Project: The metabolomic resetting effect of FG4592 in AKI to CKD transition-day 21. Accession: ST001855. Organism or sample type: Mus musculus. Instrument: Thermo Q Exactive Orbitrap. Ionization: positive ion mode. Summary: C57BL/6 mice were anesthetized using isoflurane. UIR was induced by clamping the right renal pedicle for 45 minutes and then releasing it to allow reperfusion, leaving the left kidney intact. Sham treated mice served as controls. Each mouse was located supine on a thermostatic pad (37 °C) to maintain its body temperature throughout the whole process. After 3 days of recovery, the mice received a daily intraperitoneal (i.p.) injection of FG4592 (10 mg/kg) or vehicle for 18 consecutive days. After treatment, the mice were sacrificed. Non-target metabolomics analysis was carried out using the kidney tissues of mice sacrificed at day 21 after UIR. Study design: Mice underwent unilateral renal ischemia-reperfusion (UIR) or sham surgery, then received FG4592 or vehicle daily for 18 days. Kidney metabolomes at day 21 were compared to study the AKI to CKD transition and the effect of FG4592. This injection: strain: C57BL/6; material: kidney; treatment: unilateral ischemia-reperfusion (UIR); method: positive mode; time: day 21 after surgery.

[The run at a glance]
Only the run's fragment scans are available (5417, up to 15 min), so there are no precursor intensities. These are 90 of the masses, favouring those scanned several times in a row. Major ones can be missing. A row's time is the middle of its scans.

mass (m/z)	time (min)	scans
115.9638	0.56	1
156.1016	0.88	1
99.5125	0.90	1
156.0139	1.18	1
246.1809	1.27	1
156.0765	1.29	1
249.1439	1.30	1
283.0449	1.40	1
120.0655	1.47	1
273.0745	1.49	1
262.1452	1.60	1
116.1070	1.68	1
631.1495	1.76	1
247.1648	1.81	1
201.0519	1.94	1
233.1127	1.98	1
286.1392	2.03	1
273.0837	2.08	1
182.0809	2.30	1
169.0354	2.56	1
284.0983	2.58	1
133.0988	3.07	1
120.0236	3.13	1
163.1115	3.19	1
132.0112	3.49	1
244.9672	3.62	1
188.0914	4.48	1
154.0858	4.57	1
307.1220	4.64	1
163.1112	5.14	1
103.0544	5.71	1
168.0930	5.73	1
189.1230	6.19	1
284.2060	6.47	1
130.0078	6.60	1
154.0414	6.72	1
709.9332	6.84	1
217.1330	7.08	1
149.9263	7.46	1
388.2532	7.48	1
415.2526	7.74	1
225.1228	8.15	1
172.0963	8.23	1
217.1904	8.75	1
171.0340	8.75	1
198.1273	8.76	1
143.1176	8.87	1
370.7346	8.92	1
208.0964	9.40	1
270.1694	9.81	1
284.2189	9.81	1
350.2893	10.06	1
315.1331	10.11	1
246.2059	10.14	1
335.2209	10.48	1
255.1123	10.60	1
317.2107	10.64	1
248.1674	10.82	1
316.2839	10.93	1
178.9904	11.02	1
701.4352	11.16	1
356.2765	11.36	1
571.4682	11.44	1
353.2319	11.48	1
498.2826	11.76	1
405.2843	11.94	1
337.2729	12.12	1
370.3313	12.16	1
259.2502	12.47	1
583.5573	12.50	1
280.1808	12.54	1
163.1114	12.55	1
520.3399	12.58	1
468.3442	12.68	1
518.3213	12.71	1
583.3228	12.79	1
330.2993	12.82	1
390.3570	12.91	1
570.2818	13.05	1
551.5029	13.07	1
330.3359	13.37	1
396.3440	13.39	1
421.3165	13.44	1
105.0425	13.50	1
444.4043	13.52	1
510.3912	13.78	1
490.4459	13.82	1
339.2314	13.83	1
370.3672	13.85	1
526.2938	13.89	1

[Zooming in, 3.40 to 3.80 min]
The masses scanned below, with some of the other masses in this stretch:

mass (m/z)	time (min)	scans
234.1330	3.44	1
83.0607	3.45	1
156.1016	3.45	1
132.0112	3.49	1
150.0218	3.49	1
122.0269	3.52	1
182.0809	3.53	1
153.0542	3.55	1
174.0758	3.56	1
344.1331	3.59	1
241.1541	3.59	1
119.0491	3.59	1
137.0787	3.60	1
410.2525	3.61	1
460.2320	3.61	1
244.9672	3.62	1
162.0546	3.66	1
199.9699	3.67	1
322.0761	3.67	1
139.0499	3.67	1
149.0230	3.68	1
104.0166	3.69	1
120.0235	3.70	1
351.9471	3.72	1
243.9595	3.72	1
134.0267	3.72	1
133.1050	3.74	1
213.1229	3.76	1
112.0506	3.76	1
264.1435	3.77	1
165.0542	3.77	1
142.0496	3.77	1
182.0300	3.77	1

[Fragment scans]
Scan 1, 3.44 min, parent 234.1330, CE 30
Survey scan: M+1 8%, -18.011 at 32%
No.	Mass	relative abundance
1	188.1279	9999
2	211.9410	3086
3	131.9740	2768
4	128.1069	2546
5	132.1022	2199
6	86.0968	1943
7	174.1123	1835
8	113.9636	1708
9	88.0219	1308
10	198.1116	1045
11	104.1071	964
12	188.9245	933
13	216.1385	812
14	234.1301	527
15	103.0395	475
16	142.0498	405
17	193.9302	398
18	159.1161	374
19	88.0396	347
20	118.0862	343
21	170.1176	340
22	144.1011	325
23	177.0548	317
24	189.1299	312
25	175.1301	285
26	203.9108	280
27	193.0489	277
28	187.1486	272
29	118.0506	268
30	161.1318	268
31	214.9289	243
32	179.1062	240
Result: Fragments: 188.1279 C9H18NO3+, 174.1123 C8H16NO3+, 132.1022 C6H14NO2+, 128.1069 C7H14NO+, 104.1071 C5H14NO+, 86.0968 C5H12N+. Ion C10H20NO5+, likely [M+H]+ of C10H19NO5; structure open. Likely class: Carboxylic acids and derivatives.

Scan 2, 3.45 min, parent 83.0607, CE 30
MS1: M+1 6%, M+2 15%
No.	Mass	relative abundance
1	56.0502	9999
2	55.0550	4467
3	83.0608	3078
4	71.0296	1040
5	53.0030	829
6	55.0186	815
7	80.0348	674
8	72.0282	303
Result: Mass differences fit HCN to 56.0502. Small ions: 56.0502 C3H6N+. No formula scored well. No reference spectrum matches.

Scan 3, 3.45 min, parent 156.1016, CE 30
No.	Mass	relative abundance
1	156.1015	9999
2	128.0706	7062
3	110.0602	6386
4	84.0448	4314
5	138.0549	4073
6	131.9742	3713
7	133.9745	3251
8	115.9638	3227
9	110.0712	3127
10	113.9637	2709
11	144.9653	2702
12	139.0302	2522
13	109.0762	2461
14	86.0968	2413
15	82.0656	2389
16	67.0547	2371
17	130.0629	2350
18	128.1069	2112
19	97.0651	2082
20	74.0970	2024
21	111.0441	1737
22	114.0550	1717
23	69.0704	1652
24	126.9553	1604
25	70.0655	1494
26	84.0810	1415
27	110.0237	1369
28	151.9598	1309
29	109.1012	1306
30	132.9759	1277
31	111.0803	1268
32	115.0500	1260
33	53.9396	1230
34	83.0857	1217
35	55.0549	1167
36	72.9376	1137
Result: Assigned ions: 128.0706 C6H10NO2+, 110.0602 C6H8NO+, 86.0968 C5H12N+, 84.0448 C4H6NO+, 82.0656 C5H8N+, 67.0547 C5H7+. Ion formula C8H14NO2+; adduct and structure open.

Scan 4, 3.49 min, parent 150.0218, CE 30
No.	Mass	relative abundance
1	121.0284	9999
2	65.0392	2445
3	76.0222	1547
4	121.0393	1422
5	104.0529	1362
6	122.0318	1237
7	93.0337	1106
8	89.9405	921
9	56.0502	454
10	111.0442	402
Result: No formula scored well. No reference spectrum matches. The spectrum may be mixed.

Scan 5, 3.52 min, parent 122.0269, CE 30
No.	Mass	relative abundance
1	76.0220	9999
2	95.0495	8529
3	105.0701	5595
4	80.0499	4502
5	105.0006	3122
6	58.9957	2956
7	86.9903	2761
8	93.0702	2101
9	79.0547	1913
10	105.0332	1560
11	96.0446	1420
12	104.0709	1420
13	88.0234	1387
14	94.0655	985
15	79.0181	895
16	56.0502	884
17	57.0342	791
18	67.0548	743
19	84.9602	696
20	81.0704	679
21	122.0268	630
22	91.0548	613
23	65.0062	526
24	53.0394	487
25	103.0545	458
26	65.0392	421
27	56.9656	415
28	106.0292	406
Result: Mass differences fit NH3 to 105.0006, CH2O2 to 76.0220. Assigned product ions: 105.0006 C3H5O2S+, 76.0220 C2H6NS+, 58.9957 C2H3S+. [M+H]+ of C3H7NO2S, probably Cysteine, NC(CS)C(=O)O. The spectrum may be mixed.

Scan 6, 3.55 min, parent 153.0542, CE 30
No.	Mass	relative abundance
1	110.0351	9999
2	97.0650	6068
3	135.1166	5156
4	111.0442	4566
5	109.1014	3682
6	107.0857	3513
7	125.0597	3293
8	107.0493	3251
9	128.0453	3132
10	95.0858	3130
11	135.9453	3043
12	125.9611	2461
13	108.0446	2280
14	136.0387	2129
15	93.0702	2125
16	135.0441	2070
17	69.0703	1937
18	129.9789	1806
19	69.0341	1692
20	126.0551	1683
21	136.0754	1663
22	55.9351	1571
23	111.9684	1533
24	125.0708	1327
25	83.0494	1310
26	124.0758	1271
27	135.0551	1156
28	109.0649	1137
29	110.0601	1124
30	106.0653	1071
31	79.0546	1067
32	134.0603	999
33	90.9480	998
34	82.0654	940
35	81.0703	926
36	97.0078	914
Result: Mass differences fit CO to 125.0597, C2H2O to 111.0442, CH2O2 to 107.0493. Assigned ions: 111.0442 C6H7O2+, 97.0650 C6H9O+. Ion C8H9O3+, likely [M+H]+ of C8H8O3; structure open. The spectrum may be mixed.

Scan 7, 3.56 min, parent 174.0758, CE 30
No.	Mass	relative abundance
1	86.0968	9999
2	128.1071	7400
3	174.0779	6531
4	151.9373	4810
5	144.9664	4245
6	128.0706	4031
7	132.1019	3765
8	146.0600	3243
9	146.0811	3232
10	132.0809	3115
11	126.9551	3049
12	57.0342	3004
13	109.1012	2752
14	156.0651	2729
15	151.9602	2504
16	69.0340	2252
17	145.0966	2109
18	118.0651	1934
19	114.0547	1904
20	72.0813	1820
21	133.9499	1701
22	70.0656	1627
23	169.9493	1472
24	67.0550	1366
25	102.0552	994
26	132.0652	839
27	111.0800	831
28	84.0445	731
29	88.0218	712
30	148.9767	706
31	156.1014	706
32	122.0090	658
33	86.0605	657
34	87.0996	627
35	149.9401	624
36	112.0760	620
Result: Mass differences fit CO to 146.0811, CH2O2 to 128.0706. Fragments: 146.0811 C6H12NO3+, 128.0706 C6H10NO2+, 86.0968 C5H12N+, 57.0342 C3H5O+. Ion C7H12NO4+, likely [M+H]+ of C7H11NO4; structure open. The spectrum may be mixed.

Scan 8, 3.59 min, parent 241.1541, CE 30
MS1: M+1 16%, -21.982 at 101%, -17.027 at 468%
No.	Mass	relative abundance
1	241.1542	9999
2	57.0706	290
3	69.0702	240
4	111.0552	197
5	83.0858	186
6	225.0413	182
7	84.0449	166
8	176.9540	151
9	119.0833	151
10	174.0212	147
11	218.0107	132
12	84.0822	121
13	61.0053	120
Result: Fragment formulas: 69.0702 C5H9+, 57.0706 C4H9+. Ion formula C12H21N2O3+; adduct and structure open.
Ranked candidates for C12H20N2O3 [M+H]+:
- Tetrabarbital, CCCC(CC)C1(CC)C(=O)NC(=O)NC1=O (0.36)
- Hexethal, CCCCCCC1(CC)C(=O)N=C(O)NC1=O (0.12)
- Diberal, CCC1(C(C)CC(C)C)C(=O)NC(=O)NC1=O (0.06)
- not listed (0.46)

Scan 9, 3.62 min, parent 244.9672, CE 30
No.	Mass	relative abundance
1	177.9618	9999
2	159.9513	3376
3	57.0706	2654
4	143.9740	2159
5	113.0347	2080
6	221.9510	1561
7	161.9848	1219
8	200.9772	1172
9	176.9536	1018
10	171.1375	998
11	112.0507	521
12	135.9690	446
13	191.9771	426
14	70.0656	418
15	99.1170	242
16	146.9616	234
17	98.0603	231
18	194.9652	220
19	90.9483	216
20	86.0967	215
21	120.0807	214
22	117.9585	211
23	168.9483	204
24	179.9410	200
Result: Reads as inorganic or metal-containing ion.

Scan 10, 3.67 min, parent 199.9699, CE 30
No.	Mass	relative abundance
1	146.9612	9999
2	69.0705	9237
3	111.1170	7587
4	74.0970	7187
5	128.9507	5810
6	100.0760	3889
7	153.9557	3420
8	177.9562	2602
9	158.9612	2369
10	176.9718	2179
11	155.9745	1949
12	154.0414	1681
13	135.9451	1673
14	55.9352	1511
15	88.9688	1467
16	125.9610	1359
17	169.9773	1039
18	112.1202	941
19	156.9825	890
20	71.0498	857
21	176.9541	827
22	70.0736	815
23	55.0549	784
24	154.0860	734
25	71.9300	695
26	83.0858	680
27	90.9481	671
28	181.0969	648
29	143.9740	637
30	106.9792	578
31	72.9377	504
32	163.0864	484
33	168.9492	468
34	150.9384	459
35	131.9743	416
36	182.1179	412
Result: No formula scored well. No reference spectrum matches. The spectrum may be mixed.

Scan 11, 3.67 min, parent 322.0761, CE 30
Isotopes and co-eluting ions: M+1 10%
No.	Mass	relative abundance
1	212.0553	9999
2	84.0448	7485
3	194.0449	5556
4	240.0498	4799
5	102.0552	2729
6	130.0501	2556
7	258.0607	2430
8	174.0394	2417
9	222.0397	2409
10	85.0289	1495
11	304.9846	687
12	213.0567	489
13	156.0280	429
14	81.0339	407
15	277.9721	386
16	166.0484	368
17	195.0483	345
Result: Assigned ions: 212.0553 C9H10NO5+, 84.0448 C4H6NO+. Ion formula C11H16NO10+; adduct and structure open.

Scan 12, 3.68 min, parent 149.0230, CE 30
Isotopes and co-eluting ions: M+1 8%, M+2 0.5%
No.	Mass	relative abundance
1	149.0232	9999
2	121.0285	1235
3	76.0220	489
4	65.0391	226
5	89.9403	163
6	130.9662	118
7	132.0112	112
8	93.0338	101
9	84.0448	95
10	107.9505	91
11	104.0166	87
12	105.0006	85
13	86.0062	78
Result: Fragment formulas: 121.0285 C7H5O2+, 93.0338 C6H5O+, 65.0391 C5H5+. Ion formula C8H5O3+; adduct and structure open.

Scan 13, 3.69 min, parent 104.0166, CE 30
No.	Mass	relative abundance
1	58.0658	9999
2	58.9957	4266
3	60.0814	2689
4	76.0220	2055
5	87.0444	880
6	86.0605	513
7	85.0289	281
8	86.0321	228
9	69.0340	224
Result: Mass differences fit CH3NO to 58.9957. Tentative composition C3H6NOS+. This ion alone may not settle the call. The spectrum may be mixed.

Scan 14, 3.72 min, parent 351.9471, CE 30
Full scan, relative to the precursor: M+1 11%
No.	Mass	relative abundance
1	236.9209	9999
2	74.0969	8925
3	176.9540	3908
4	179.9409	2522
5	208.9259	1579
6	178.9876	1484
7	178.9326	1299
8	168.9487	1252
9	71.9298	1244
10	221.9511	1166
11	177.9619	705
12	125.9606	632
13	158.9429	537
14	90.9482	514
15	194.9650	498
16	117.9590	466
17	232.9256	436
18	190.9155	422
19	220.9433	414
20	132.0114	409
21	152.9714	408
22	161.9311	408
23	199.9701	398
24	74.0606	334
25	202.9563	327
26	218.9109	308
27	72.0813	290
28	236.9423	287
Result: Reads as inorganic or metal-containing ion.

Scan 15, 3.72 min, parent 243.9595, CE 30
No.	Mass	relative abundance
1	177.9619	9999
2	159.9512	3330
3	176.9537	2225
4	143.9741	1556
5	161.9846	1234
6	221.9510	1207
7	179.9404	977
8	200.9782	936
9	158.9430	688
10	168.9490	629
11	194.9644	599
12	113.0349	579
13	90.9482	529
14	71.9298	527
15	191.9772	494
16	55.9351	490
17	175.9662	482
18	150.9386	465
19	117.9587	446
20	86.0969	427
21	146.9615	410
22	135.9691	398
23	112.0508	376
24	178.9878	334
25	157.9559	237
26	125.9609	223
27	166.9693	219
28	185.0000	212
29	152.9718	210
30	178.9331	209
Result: Reads as inorganic or metal-containing ion.

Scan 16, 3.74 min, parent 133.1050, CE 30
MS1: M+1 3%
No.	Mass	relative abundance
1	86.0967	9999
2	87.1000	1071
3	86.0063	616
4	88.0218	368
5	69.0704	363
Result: Ion C6H14NO2+, likely [M+H]+ of C6H13NO2; structure open. What was isolated is the M+1 isotope of that ion.

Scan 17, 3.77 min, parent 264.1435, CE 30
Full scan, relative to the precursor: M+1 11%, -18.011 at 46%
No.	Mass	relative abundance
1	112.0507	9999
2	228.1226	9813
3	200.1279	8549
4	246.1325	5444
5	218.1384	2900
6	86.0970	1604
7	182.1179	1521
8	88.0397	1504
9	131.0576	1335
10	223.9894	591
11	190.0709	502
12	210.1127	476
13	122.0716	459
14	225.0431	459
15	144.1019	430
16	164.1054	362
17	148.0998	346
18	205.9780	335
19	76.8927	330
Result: Mass differences fit 2 H2O to 228.1226, CH2O2 to 218.1384, CH2O2 + H2O to 200.1279. Fragment formulas: 228.1226 C11H18NO4+, 218.1384 C10H20NO4+, 200.1279 C10H18NO3+, 86.0970 C5H12N+. Ion C11H22NO6+, likely [M+H]+ of C11H21NO6; structure open.
Ranked candidates for C11H21NO6 [M+H]+:
- CC(C)CC(NCC(=O)C(O)C(O)CO)C(=O)O (0.19)
- CC(C)CC(NCC1(O)OCC(O)C1O)C(=O)O (in silico) (0.06)
- not listed (0.75)

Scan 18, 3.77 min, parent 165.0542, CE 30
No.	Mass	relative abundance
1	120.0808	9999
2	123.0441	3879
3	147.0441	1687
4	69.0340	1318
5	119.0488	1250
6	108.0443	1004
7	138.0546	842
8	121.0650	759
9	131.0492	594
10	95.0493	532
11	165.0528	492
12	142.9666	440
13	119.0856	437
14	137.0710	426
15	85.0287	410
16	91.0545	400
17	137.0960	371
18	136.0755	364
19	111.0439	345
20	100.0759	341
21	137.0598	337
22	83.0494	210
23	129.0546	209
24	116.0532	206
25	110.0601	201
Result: Mass differences fit C2H2O to 123.0441. Small ions: 123.0441 C7H7O2+, 121.0650 C8H9O+, 108.0443 C6H6NO+, 95.0493 C6H7O+, 69.0340 C4H5O+. No formula scored well. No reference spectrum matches. The spectrum may be mixed.

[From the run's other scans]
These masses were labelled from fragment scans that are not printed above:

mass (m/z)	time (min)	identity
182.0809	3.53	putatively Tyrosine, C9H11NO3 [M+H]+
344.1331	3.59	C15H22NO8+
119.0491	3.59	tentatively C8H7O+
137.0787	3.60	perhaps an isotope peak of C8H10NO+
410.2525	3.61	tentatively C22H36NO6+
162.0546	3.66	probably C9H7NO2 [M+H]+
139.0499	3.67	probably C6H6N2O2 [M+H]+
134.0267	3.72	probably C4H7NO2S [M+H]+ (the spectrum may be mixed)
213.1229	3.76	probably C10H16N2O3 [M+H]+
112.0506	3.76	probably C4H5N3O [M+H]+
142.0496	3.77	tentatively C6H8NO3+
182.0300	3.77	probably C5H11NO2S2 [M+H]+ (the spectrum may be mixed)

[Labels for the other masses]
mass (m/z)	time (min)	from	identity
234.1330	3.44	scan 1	probably C10H19NO5 [M+H]+
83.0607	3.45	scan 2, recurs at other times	unlabelled (perhaps background, or a peak's tail)
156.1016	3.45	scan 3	C8H14NO2+
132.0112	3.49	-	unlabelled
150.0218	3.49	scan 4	unlabelled
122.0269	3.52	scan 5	likely Cysteine, C3H7NO2S [M+H]+ (the spectrum may be mixed)
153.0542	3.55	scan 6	probably C8H8O3 [M+H]+ (the spectrum may be mixed)
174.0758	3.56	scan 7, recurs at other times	probably C7H11NO4 [M+H]+ (the spectrum may be mixed) (perhaps background, or a peak's tail)
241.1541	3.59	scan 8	C12H21N2O3+
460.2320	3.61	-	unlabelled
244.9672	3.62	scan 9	probably an inorganic or metal-containing ion
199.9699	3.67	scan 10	unlabelled
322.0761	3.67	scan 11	C11H16NO10+
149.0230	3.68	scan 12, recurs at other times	C8H5O3+ (perhaps background, or a peak's tail)
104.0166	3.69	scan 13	tentatively C3H6NOS+ (the spectrum may be mixed)
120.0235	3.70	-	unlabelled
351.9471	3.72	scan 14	probably an inorganic or metal-containing ion
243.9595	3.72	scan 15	probably an inorganic or metal-containing ion
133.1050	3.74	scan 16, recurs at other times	perhaps an isotope peak of C6H14NO2+ (perhaps background, or a peak's tail)
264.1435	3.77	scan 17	probably C11H21NO6 [M+H]+
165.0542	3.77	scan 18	unlabelled